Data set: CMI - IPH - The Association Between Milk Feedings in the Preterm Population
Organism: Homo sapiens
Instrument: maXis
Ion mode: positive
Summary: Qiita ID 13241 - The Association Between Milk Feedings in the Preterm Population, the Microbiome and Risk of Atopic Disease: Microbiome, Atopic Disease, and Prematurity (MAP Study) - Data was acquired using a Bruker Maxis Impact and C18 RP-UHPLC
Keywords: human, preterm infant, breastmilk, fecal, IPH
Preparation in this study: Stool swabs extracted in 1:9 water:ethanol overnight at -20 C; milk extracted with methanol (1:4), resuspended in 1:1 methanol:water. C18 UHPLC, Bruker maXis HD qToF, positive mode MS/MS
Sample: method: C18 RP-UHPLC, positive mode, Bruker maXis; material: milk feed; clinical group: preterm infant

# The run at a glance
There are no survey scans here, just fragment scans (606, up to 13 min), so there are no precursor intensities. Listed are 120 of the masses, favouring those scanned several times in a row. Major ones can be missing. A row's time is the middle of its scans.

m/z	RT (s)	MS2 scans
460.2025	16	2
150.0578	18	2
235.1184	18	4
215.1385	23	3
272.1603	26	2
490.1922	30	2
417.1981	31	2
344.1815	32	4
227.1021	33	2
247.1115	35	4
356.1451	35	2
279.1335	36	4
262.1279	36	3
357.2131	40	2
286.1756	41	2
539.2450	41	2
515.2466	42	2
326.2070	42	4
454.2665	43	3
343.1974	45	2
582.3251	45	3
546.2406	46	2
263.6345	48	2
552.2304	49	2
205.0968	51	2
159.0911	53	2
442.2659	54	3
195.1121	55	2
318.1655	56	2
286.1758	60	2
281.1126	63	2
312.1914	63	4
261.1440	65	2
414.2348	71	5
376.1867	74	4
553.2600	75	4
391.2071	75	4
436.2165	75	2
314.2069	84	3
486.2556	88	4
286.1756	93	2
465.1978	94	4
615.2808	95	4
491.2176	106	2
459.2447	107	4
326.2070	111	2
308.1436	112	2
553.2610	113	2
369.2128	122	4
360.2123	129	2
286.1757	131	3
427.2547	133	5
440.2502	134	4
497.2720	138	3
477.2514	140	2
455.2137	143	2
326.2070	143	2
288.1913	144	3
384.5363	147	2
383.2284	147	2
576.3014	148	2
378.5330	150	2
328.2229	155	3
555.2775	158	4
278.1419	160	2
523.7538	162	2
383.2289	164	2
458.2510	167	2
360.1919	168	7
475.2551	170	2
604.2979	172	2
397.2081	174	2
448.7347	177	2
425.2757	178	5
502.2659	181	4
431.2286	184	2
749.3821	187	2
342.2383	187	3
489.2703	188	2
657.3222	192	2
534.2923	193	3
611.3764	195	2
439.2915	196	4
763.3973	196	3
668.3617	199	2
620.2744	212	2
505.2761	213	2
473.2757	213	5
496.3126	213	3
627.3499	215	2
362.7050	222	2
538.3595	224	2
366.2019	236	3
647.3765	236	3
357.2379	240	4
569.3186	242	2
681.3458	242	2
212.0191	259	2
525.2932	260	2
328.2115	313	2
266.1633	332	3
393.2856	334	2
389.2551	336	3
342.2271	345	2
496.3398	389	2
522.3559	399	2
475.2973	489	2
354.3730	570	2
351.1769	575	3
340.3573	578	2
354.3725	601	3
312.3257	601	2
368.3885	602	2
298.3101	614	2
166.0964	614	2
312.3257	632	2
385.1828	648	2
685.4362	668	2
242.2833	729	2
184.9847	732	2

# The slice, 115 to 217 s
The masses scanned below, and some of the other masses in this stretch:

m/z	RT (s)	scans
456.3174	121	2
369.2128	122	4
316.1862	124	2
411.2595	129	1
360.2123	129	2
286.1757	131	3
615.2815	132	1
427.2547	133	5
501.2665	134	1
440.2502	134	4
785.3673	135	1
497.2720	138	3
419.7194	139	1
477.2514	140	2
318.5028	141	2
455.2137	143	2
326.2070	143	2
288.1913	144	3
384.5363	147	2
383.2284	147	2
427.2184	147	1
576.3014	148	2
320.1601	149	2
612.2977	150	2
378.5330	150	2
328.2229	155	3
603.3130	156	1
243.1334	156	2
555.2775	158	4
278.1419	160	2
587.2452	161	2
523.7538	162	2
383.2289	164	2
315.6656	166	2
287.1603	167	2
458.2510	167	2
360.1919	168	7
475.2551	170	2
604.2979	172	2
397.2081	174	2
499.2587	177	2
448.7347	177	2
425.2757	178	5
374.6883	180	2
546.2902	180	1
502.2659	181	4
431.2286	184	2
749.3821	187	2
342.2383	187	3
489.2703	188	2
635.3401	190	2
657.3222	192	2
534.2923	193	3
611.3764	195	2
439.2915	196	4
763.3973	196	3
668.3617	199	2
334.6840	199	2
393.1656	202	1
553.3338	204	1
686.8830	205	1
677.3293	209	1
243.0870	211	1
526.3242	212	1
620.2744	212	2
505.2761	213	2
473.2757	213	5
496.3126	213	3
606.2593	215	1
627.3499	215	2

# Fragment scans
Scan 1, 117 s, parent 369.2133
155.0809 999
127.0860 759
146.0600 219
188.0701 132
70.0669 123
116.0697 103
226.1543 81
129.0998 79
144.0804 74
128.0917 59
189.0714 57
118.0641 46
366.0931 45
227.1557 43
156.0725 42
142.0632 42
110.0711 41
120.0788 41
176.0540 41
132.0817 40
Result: Likely formula C17H28N4O5 ([M+H]+, ion C17H29N4O5+). Estimated probability 0.98. Class: Polypeptides.
Annotated peaks:
  226.1543 = C11H20N3O2+ (C6H9NO3 lost)
  188.0701 = C11H10NO2+
  176.0540 = C6H10NO5+ (C11H19N3 lost)
  155.0809 = C7H11N2O2+
  146.0600 = C9H8NO+
  144.0804 = C10H10N+
  127.0860 = C6H11N2O+
  118.0641 = C8H8N+
  116.0697 = C5H10NO2+
  110.0711 = C5H8N3+
Chance of each structure for C17H28N4O5 [M+H]+:
  0.18 CC(C)C(NC(=O)C1CCCN1C(=O)CN)C(=O)N1CCCC1C(=O)O (in silico)
  0.82 not listed

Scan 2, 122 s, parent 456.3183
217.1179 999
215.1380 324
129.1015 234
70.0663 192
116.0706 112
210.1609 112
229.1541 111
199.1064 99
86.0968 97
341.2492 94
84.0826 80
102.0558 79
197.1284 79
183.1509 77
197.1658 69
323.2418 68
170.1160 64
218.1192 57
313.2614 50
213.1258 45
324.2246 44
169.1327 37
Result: By mass alone: 116.0706 C5H10NO2+, 86.0968 C5H12N+.

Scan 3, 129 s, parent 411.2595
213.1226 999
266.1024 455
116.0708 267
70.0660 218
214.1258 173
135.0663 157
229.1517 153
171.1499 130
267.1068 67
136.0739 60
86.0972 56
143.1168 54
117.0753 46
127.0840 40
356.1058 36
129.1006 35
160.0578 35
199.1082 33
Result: Tentatively CC(C)C(N)C(=O)NC(C(=O)N1CCCC1C(=O)N1CCCC1C(=O)O)C(C)C or a related isomer (C20H34N4O5, [M+H]+). Estimated probability 0.60. Class: Polypeptides.
Annotated peaks:
  266.1024 = C13H16NO5+ (C7H19N3 lost)
  213.1226 = C10H17N2O3+ (C10H18N2O2 lost)
  143.1168 = C7H15N2O+
  135.0663 = C6H7N4+
  116.0708 = C5H10NO2+

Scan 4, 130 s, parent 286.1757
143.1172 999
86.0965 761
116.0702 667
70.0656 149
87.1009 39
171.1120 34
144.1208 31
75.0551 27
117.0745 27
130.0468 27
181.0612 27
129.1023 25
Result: Likely formula C13H23N3O4 ([M+H]+, ion C13H24N3O4+). Estimated probability 1.00. Class: Carboxylic acids and derivatives.
Annotated peaks:
  143.1172 = C7H15N2O+ (C6H9NO3 lost)
  116.0702 = C5H10NO2+ (C8H14N2O2 lost)
  86.0965 = C5H12N+
  70.0656 = C4H8N+
Chance of each structure for C13H23N3O4 [M+H]+:
  0.26 Gly-Leu-Pro, CC(C)CC(NC(=O)CN)C(=O)N1CCCC1C(=O)O
  0.11 Gly-Ile-Pro, CCC(C)C(NC(=O)CN)C(=O)N1CCCC1C(=O)O
  0.05 CC(C)CC(N)C(=O)NCC(=O)N1CCCC1C(=O)O
  0.58 not listed

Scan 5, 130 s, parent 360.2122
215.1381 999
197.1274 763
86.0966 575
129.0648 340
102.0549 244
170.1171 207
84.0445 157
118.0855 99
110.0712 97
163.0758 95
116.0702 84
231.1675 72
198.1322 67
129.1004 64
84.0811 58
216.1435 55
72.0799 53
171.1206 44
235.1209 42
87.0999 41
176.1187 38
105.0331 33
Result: Likely formula C16H29N3O6 ([M+H]+, ion C16H30N3O6+). Estimated probability 0.99.
Annotated peaks:
  215.1381 = C10H19N2O3+ (C6H11NO3 lost)
  197.1274 = C10H17N2O2+ (C6H13NO4 lost)
  170.1171 = C9H16NO2+ (C7H14N2O4 lost)
  163.0758 = C10H11O2+
  129.0648 = C5H9N2O2+
  118.0855 = C5H12NO2+
  116.0702 = C5H10NO2+
  110.0712 = C5H8N3+
  102.0549 = C4H8NO2+
  86.0966 = C5H12N+
  84.0811 = C5H10N+
  84.0445 = C4H6NO+
  72.0799 = C4H10N+
Chance of each structure for C16H29N3O6 [M+H]+:
  0.12 Glu-Ile-Val, CCC(C)C(NC(=O)C(N)CCC(=O)O)C(=O)NC(C(=O)O)C(C)C
  0.08 Glu-Leu-Val, CC(C)CC(NC(=O)C(N)CCC(=O)O)C(=O)NC(C(=O)O)C(C)C
  0.80 not listed

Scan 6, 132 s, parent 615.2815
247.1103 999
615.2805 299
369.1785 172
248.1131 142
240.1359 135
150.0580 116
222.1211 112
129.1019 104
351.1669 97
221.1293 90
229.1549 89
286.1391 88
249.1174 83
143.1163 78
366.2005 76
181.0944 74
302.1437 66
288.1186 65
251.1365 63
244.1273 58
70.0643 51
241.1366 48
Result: Likely formula C26H42N6O9S ([M+H]+, ion C26H43N6O9S+). Estimated probability 0.89. Class: Polypeptides.
Annotated peaks:
  615.2805 = C26H43N6O9S+ (precursor)
  366.2005 = C18H28N3O5+
  288.1186 = C11H18N3O6+
  286.1391 = C12H20N3O5+
  240.1359 = C8H22N3O3S+
  229.1549 = C11H21N2O3+
  150.0580 = C5H12NO2S+
  129.1019 = C6H13N2O+
  70.0643 = C4H8N+
Chance of each structure for C26H42N6O9S [M+H]+:
  0.21 CSCCC(NC(=O)C1CCCN1C(=O)C(CCC(=O)O)NC(=O)C(CCCCN)NC(=O)C1CCC(=O)N1)C(=O)O (in silico)
  0.79 not listed

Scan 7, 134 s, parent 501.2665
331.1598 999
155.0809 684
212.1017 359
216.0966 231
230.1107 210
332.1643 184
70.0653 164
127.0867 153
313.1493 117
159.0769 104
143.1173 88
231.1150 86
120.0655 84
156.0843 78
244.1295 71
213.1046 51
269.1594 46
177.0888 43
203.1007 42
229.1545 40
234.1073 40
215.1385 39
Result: Likely formula C21H36N6O8 ([M+H]+, ion C21H37N6O8+). Estimated probability 0.92. Class: Polypeptides.
Annotated peaks:
  331.1598 = C13H23N4O6+ (C8H14N2O2 lost)
  313.1493 = C13H21N4O5+ (C8H16N2O3 lost)
  244.1295 = C10H18N3O4+
  230.1107 = C7H14N6O3+•
  229.1545 = C11H21N2O3+
  216.0966 = C8H14N3O4+
  212.1017 = C9H14N3O3+
  159.0769 = C6H11N2O3+
  155.0809 = C7H11N2O2+
  143.1173 = C7H15N2O+
  127.0867 = C6H11N2O+
  120.0655 = C4H10NO3+
  70.0653 = C4H8N+

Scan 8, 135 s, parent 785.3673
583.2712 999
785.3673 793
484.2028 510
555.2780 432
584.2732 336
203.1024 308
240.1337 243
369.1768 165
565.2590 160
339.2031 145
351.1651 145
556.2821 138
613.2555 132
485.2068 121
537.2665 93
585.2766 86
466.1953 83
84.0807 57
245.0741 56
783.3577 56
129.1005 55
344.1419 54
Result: Likely formula C33H52N8O14 ([M+H]+, ion C33H53N8O14+). Estimated probability 0.86.
Annotated peaks:
  785.3673 = C33H53N8O14+ (precursor)
  466.1953 = C13H32N5O13+
  240.1337 = C11H18N3O3+
  84.0807 = C5H10N+
Chance of each structure for C33H52N8O14 [M+H]+:
  0.17 CC(C)C(NC(=O)C(CC(=O)O)NC(=O)C(CCC(=O)O)NC(=O)C(CCCCN)NC(=O)C1CCC(=O)N1)C(=O)N1CCCC1C(=O)NC(CO)C(=O)O (in silico)
  0.83 not listed

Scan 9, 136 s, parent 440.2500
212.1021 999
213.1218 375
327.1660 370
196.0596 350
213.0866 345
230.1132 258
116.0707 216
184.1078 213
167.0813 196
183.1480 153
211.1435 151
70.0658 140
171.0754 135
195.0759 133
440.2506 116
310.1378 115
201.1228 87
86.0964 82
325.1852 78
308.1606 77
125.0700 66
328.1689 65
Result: Likely formula C20H33N5O6 ([M+H]+, ion C20H34N5O6+). Estimated probability 0.99.
Annotated peaks:
  440.2506 = C20H34N5O6+ (precursor)
  327.1660 = C14H23N4O5+ (C6H11NO lost)
  325.1852 = C15H25N4O4+ (C5H9NO2 lost)
  310.1378 = C14H20N3O5+ (C6H14N2O lost)
  308.1606 = C15H22N3O4+ (C5H12N2O2 lost)
  230.1132 = C9H16N3O4+
  213.1218 = C10H17N2O3+
  213.0866 = C9H13N2O4+
  212.1021 = C9H14N3O3+
  211.1435 = C11H19N2O2+
  201.1228 = C9H17N2O3+
  196.0596 = C9H10NO4+
  195.0759 = C9H11N2O3+
  184.1078 = C8H14N3O2+
  183.1480 = C10H19N2O+
  171.0754 = C7H11N2O3+
  167.0813 = C8H11N2O2+
  125.0700 = C6H9N2O+
  116.0707 = C5H10NO2+
  86.0964 = C5H12N+
  70.0658 = C4H8N+
Chance of each structure for C20H33N5O6 [M+H]+:
  0.07 CCC(C)C(N)C(=O)N1CCCC1C(=O)NC(CC(N)=O)C(=O)N1CCCC1C(=O)O (in silico)
  0.05 CC(C)CC(N)C(=O)N1CCCC1C(=O)NC(CC(N)=O)C(=O)N1CCCC1C(=O)O (in silico)
  0.88 not listed

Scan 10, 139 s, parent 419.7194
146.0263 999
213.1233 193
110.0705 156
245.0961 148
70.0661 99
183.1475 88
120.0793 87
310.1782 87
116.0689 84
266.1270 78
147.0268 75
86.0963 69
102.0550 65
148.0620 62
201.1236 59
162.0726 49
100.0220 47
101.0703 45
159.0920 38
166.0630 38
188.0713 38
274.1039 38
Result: By mass alone: 110.0705 C5H8N3+, 102.0550 C4H8NO2+, 86.0963 C5H12N+. Often a marker: 110.0705 (histidine immonium); isomers are possible.

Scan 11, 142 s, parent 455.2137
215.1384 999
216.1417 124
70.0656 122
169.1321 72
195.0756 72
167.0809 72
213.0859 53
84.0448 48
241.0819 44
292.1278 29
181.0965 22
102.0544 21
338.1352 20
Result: Ion formula C20H31N4O8+; adduct and structure open. Estimated probability 0.99. Class: Polypeptides.
Annotated peaks:
  241.0819 = C10H13N2O5+
  215.1384 = C10H19N2O3+
  213.0859 = C9H13N2O4+
  195.0756 = C9H11N2O3+
  169.1321 = C9H17N2O+
  167.0809 = C8H11N2O2+
  84.0448 = C4H6NO+
  70.0656 = C4H8N+

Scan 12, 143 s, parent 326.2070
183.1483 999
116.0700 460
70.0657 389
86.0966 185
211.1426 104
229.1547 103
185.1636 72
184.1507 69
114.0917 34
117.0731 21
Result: Likely formula C16H27N3O4 ([M+H]+, ion C16H28N3O4+). Estimated probability 0.97. Class: Carboxylic acids and derivatives.
Annotated peaks:
  229.1547 = C11H21N2O3+ (C5H7NO lost)
  211.1426 = C11H19N2O2+ (C5H9NO2 lost)
  185.1636 = C10H21N2O+ (C6H7NO3 lost)
  183.1483 = C10H19N2O+ (C6H9NO3 lost)
  116.0700 = C5H10NO2+
  86.0966 = C5H12N+
  70.0657 = C4H8N+
Chance of each structure for C16H27N3O4 [M+H]+:
  0.21 Pro-Leu-Pro, CC(C)CC(NC(=O)C1CCCN1)C(=O)N1CCCC1C(=O)O
  0.18 Pro-Ile-Pro, CCC(C)C(NC(=O)C1CCCN1)C(=O)N1CCCC1C(=O)O
  0.61 not listed

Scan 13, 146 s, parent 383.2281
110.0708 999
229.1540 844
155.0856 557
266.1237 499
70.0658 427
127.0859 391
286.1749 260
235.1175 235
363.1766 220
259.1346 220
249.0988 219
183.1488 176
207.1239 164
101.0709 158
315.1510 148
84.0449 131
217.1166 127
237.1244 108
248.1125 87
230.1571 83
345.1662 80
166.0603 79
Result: Likely formula C18H30N4O5 ([M+H]+, ion C18H31N4O5+). Estimated probability 0.99. Class: Polypeptides.
Annotated peaks:
  286.1749 = C13H24N3O4+ (C5H7NO lost)
  266.1237 = C13H18N2O4+•
  249.0988 = C13H15NO4+•
  237.1244 = C15H15N3+•
  235.1175 = C11H15N4O2+ (C7H16O3 lost)
  229.1540 = C11H21N2O3+ (C7H10N2O2 lost)
  217.1166 = C9H17N2O4+ (C9H14N2O lost)
  207.1239 = C10H15N4O+ (C8H16O4 lost)
  183.1488 = C10H19N2O+
  166.0603 = C7H8N3O2+
  155.0856 = C12H11+
  127.0859 = C6H11N2O+
  110.0708 = C5H8N3+
  101.0709 = C4H9N2O+
  84.0449 = C4H6NO+
  70.0658 = C4H8N+
Chance of each structure for C18H30N4O5 [M+H]+:
  0.07 CCC(C)C(NC(=O)C1CCCN1C(=O)CNC(=O)C1CCCN1)C(=O)O (in silico)
  0.04 CC(C)CC(NC(=O)C1CCCN1C(=O)CNC(=O)C1CCCN1)C(=O)O (in silico)
  0.89 not listed

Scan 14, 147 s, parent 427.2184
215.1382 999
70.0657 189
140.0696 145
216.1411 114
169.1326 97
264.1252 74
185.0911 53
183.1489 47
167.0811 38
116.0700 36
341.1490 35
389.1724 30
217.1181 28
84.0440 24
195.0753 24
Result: Likely formula C19H30N4O7 ([M+H]+, ion C19H31N4O7+). Estimated probability 0.98. Class: Polypeptides.
Annotated peaks:
  215.1382 = C10H19N2O3+
  185.0911 = C8H13N2O3+
  183.1489 = C10H19N2O+
  169.1326 = C9H17N2O+
  140.0696 = C7H10NO2+
  70.0657 = C4H8N+

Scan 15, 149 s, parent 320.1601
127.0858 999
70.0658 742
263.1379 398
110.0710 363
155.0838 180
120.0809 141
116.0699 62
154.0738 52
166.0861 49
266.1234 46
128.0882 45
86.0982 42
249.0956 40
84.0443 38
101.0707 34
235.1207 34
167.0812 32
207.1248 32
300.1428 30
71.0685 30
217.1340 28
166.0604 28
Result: Ion formula C16H22N3O4+; adduct and structure open. Estimated probability 1.00. Class: Polypeptides.
Annotated peaks:
  263.1379 = C14H19N2O3+ (C2H3NO lost)
  166.0861 = C9H12NO2+ (C7H10N2O2 lost)
  127.0858 = C6H11N2O+ (C10H11NO3 lost)
  120.0809 = C8H10N+
  116.0699 = C5H10NO2+
  110.0710 = C5H8N3+
  70.0658 = C4H8N+

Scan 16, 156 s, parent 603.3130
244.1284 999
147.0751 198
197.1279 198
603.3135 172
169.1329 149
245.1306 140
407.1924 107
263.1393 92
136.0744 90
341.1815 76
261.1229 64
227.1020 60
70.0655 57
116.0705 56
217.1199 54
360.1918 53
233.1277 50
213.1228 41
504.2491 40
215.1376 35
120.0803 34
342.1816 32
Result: Likely CC(C)C(N)C(=O)N1CCCC1C(=O)NC(Cc1ccc(O)cc1)C(=O)N1CCCC1C(=O)NC(CCC(N)=O)C(=O)O or a close isomer (C29H42N6O8, [M+H]+). Estimated probability 0.76. Class: Polypeptides.
Annotated peaks:
  603.3135 = C29H43N6O8+ (precursor)
  407.1924 = C19H27N4O6+ (C10H16N2O2 lost)
  360.1918 = C19H26N3O4+
  341.1815 = C15H25N4O5+
  263.1393 = C14H19N2O3+
  261.1229 = C14H17N2O3+
  244.1284 = C10H18N3O4+
  233.1277 = C13H17N2O2+
  217.1199 = C10H13N6+
  213.1228 = C10H17N2O3+
  197.1279 = C10H17N2O2+
  169.1329 = C9H17N2O+
  147.0751 = C5H11N2O3+
  116.0705 = C5H10NO2+
  70.0655 = C4H8N+

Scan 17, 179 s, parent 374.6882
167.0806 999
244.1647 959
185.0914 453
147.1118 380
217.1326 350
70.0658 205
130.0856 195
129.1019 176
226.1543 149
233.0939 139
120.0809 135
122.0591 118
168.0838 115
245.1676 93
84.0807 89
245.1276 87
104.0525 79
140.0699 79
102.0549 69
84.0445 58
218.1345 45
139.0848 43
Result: By mass alone: 147.1118 C6H15N2O2+, 120.0809 C8H10N+, 102.0549 C4H8NO2+, 84.0807 C5H10N+, 84.0445 C4H6NO+, 70.0658 C4H8N+. Often a marker: 70.0658 (proline immonium); isomers are possible.

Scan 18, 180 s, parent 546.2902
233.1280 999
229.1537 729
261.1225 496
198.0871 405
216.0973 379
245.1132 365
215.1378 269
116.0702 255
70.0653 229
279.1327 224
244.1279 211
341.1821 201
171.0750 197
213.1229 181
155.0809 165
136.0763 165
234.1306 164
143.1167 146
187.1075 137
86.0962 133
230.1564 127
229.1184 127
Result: By mass alone: 116.0702 C5H10NO2+, 86.0962 C5H12N+, 70.0653 C4H8N+. Often a marker: 70.0653 (proline immonium); isomers are possible.

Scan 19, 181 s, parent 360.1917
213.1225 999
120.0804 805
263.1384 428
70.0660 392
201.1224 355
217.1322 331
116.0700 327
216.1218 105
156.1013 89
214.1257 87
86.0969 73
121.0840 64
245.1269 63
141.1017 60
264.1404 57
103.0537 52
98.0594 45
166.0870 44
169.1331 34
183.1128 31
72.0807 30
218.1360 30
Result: Likely Phe-Pro-Pro, NC(Cc1ccccc1)C(=O)N1CCCC1C(=O)N1CCCC1C(=O)O or a close isomer (C19H25N3O4, [M+H]+). Estimated probability 0.77.
Annotated peaks:
  263.1384 = C14H19N2O3+ (C5H7NO lost)
  245.1269 = C14H17N2O2+ (C5H9NO2 lost)
  217.1322 = C13H17N2O+ (C6H9NO3 lost)
  216.1218 = C10H18NO4+ (C9H8N2 lost)
  213.1225 = C10H17N2O3+ (C9H9NO lost)
  201.1224 = C9H17N2O3+ (C10H9NO lost)
  156.1013 = C8H14NO2+
  141.1017 = C7H13N2O+
  120.0804 = C8H10N+
  116.0700 = C5H10NO2+
  103.0537 = C8H7+
  98.0594 = C5H8NO+
  86.0969 = C5H12N+

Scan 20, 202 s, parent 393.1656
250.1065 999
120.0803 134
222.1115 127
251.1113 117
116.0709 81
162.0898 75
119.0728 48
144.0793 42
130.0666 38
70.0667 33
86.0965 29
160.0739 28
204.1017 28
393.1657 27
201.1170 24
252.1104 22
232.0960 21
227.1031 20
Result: By mass alone: 120.0803 C8H10N+, 116.0709 C5H10NO2+.

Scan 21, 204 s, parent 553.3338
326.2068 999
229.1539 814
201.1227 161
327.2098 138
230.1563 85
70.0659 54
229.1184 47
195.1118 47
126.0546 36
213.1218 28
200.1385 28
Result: Tentatively CCC(C)C(NC(=O)C(N)CC(N)=O)C(=O)N1CCCC1C(=O)N1CCCC1C(=O)NC(CC(C)C)C(=O)O or a related isomer (C26H44N6O7, [M+H]+). Estimated probability 0.53. Class: Polypeptides.
Annotated peaks:
  326.2068 = C16H28N3O4+
  229.1539 = C11H21N2O3+
  201.1227 = C9H17N2O3+
  195.1118 = C10H15N2O2+
  70.0659 = C4H8N+

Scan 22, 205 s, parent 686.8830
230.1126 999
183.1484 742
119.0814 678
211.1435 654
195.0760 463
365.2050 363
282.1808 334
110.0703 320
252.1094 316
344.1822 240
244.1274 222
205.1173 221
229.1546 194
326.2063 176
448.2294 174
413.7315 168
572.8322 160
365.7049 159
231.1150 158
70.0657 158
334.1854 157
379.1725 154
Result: By mass alone: 110.0703 C5H8N3+, 70.0657 C4H8N+. Often a marker: 110.0703 (histidine immonium), 70.0657 (proline immonium); isomers are possible.

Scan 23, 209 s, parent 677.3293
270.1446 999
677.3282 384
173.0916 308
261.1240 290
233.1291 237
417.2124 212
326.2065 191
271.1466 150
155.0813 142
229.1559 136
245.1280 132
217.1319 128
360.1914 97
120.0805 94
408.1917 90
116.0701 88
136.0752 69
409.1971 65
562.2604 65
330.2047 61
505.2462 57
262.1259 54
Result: Likely NC(Cc1ccc(O)cc1)C(=O)N1CCCC1C(=O)NC(Cc1ccccc1)C(=O)N1CCCC1C(=O)NCC(=O)N1CCCC1C(=O)O or a close isomer (C35H44N6O8, [M+H]+). Estimated probability 0.70.
Annotated peaks:
  677.3282 = C35H45N6O8+ (precursor)
  505.2462 = C33H33N2O3+
  417.2124 = C21H29N4O5+
  408.1917 = C23H26N3O4+
  360.1914 = C19H26N3O4+
  330.2047 = C20H28NO3+
  326.2065 = C16H28N3O4+
  270.1446 = C12H20N3O4+
  261.1240 = C14H17N2O3+
  245.1280 = C14H17N2O2+
  233.1291 = C13H17N2O2+
  229.1559 = C14H19N3+•
  173.0916 = C7H13N2O3+
  155.0813 = C7H11N2O2+
  136.0752 = C8H10NO+
  120.0805 = C8H10N+
  116.0701 = C5H10NO2+

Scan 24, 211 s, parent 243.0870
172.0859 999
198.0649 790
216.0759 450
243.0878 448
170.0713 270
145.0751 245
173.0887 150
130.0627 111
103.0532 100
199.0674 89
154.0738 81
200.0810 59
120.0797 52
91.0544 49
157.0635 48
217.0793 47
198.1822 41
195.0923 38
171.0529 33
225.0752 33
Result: Neutral formula C12H10N4O2 ([M+H]+); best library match lumichrome, SMILES Cc1cc2nc3nc(O)nc(O)c3nc2cc1C. Compound class: Organoheterocyclic compounds / Pteridines and derivatives.
Annotated peaks:
  243.0878 = C12H11N4O2+ (precursor)
  216.0759 = C11H10N3O2+ (HCN lost)
  200.0810 = C11H10N3O+ (HNCO lost)
  198.0649 = C11H8N3O+ (CH3NO lost)
  172.0859 = C10H10N3+ (C2HNO2 lost)
  170.0713 = C10H8N3+ (C2H3NO2 lost)
  145.0751 = C9H9N2+ (C3H2N2O2 lost)
  103.0532 = C8H7+ (C4H4N4O2 lost)
  91.0544 = C7H7+ (C5H4N4O2 lost)

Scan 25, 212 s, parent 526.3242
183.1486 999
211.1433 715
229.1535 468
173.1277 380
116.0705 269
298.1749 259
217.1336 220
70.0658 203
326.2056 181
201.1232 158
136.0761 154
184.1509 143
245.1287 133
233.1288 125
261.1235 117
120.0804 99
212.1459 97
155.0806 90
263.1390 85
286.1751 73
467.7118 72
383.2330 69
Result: Likely formula C25H43N5O7 ([M+H]+, ion C25H44N5O7+). Estimated probability 0.97. Class: Polypeptides.
Annotated peaks:
  383.2330 = C23H31N2O3+
  326.2056 = C16H28N3O4+
  298.1749 = C14H24N3O4+
  286.1751 = C13H24N3O4+
  263.1390 = C14H19N2O3+
  261.1235 = C14H17N2O3+
  245.1287 = C14H17N2O2+
  233.1288 = C13H17N2O2+
  229.1535 = C11H21N2O3+
  217.1336 = C13H17N2O+
  211.1433 = C11H19N2O2+
  201.1232 = C9H17N2O3+
  183.1486 = C10H19N2O+
  173.1277 = C8H17N2O2+
  155.0806 = C7H11N2O2+
  136.0761 = C8H10NO+
  120.0804 = C8H10N+
  116.0705 = C5H10NO2+
  70.0658 = C4H8N+

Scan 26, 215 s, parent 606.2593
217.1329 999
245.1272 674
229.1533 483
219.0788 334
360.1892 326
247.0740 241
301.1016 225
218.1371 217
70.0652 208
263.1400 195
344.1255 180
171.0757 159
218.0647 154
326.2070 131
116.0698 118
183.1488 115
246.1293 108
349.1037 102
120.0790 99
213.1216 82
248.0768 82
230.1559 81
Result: Likely formula C28H39N5O8S ([M+H]+, ion C28H40N5O8S+). Estimated probability 0.87.
Annotated peaks:
  344.1255 = C14H22N3O5S+
  326.2070 = C16H28N3O4+
  245.1272 = C14H17N2O2+
  229.1533 = C11H21N2O3+
  218.0647 = C8H12NO6+
  217.1329 = C13H17N2O+
  183.1488 = C10H19N2O+
  171.0757 = C7H11N2O3+
  116.0698 = C5H10NO2+
  70.0652 = C4H8N+
Chance of each structure for C28H39N5O8S [M+H]+:
  0.19 CSCCC(NC(=O)C(N)CC(=O)O)C(=O)N1CCCC1C(=O)NC(Cc1ccccc1)C(=O)N1CCCC1C(=O)O (in silico)
  0.03 CSCCC(N)C(=O)NC(CC(=O)O)C(=O)N1CCCC1C(=O)NC(Cc1ccccc1)C(=O)N1CCCC1C(=O)O (in silico)
  0.78 not listed

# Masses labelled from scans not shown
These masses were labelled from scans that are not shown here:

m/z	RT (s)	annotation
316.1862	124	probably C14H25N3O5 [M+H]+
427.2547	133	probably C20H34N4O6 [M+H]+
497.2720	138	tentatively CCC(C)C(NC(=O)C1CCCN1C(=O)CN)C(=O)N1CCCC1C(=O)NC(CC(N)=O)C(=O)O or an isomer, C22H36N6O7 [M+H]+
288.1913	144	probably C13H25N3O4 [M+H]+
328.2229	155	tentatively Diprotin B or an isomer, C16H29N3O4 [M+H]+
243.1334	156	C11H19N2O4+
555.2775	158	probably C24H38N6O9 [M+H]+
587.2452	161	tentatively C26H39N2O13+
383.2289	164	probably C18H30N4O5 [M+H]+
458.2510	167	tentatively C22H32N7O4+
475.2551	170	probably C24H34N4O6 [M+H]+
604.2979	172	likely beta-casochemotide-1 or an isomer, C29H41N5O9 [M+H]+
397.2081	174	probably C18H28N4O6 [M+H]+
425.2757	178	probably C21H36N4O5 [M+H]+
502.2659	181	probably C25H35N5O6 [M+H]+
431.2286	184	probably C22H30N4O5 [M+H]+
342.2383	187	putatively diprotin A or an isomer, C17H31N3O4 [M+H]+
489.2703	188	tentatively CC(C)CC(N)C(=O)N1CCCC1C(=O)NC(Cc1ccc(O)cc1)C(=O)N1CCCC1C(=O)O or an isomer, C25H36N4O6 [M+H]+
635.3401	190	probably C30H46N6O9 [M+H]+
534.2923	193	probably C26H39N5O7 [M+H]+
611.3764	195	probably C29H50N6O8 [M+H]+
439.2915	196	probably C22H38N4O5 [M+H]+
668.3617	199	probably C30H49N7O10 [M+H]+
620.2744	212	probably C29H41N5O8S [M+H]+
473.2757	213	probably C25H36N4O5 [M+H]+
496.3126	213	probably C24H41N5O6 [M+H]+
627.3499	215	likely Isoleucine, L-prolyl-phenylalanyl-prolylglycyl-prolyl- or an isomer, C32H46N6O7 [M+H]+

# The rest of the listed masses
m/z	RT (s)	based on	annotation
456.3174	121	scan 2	unknown
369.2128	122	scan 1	probably C17H28N4O5 [M+H]+
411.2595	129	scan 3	tentatively CC(C)C(N)C(=O)NC(C(=O)N1CCCC1C(=O)N1CCCC1C(=O)O)C(C)C or an isomer, C20H34N4O5 [M+H]+
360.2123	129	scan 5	probably C16H29N3O6 [M+H]+
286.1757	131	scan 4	probably C13H23N3O4 [M+H]+
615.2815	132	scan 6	probably C26H42N6O9S [M+H]+
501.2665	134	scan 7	probably C21H36N6O8 [M+H]+
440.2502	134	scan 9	probably C20H33N5O6 [M+H]+
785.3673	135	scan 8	probably C33H52N8O14 [M+H]+
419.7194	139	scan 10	unknown
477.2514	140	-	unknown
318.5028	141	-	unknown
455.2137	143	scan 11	C20H31N4O8+
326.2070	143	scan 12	probably C16H27N3O4 [M+H]+
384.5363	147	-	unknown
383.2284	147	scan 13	probably C18H30N4O5 [M+H]+
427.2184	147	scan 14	probably C19H30N4O7 [M+H]+
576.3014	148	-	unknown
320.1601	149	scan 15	C16H22N3O4+
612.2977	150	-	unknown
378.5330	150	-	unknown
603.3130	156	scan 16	likely CC(C)C(N)C(=O)N1CCCC1C(=O)NC(Cc1ccc(O)cc1)C(=O)N1CCCC1C(=O)NC(CCC(N)=O)C(=O)O or an isomer, C29H42N6O8 [M+H]+
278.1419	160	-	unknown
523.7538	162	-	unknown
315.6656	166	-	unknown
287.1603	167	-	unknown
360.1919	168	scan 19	likely Phe-Pro-Pro or an isomer, C19H25N3O4 [M+H]+
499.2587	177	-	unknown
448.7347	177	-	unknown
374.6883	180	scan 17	unknown
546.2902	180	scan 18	unknown
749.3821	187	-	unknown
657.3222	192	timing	probably [M+Na]+ of the molecule that gives 635.3401 (C30H46N6O9)
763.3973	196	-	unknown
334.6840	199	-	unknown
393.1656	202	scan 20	unknown
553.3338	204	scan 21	tentatively CCC(C)C(NC(=O)C(N)CC(N)=O)C(=O)N1CCCC1C(=O)N1CCCC1C(=O)NC(CC(C)C)C(=O)O or an isomer, C26H44N6O7 [M+H]+
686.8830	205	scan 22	unknown
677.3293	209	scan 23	likely NC(Cc1ccc(O)cc1)C(=O)N1CCCC1C(=O)NC(Cc1ccccc1)C(=O)N1CCCC1C(=O)NCC(=O)N1CCCC1C(=O)O or an isomer, C35H44N6O8 [M+H]+
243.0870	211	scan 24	putatively lumichrome, C12H10N4O2 [M+H]+
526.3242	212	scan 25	probably C25H43N5O7 [M+H]+
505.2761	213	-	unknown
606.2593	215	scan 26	probably C28H39N5O8S [M+H]+

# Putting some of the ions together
- At 190 s, 2 masses probably come from one molecule, C30H46N6O9: 635.3401 [M+H]+ and 657.3222 [M+Na]+.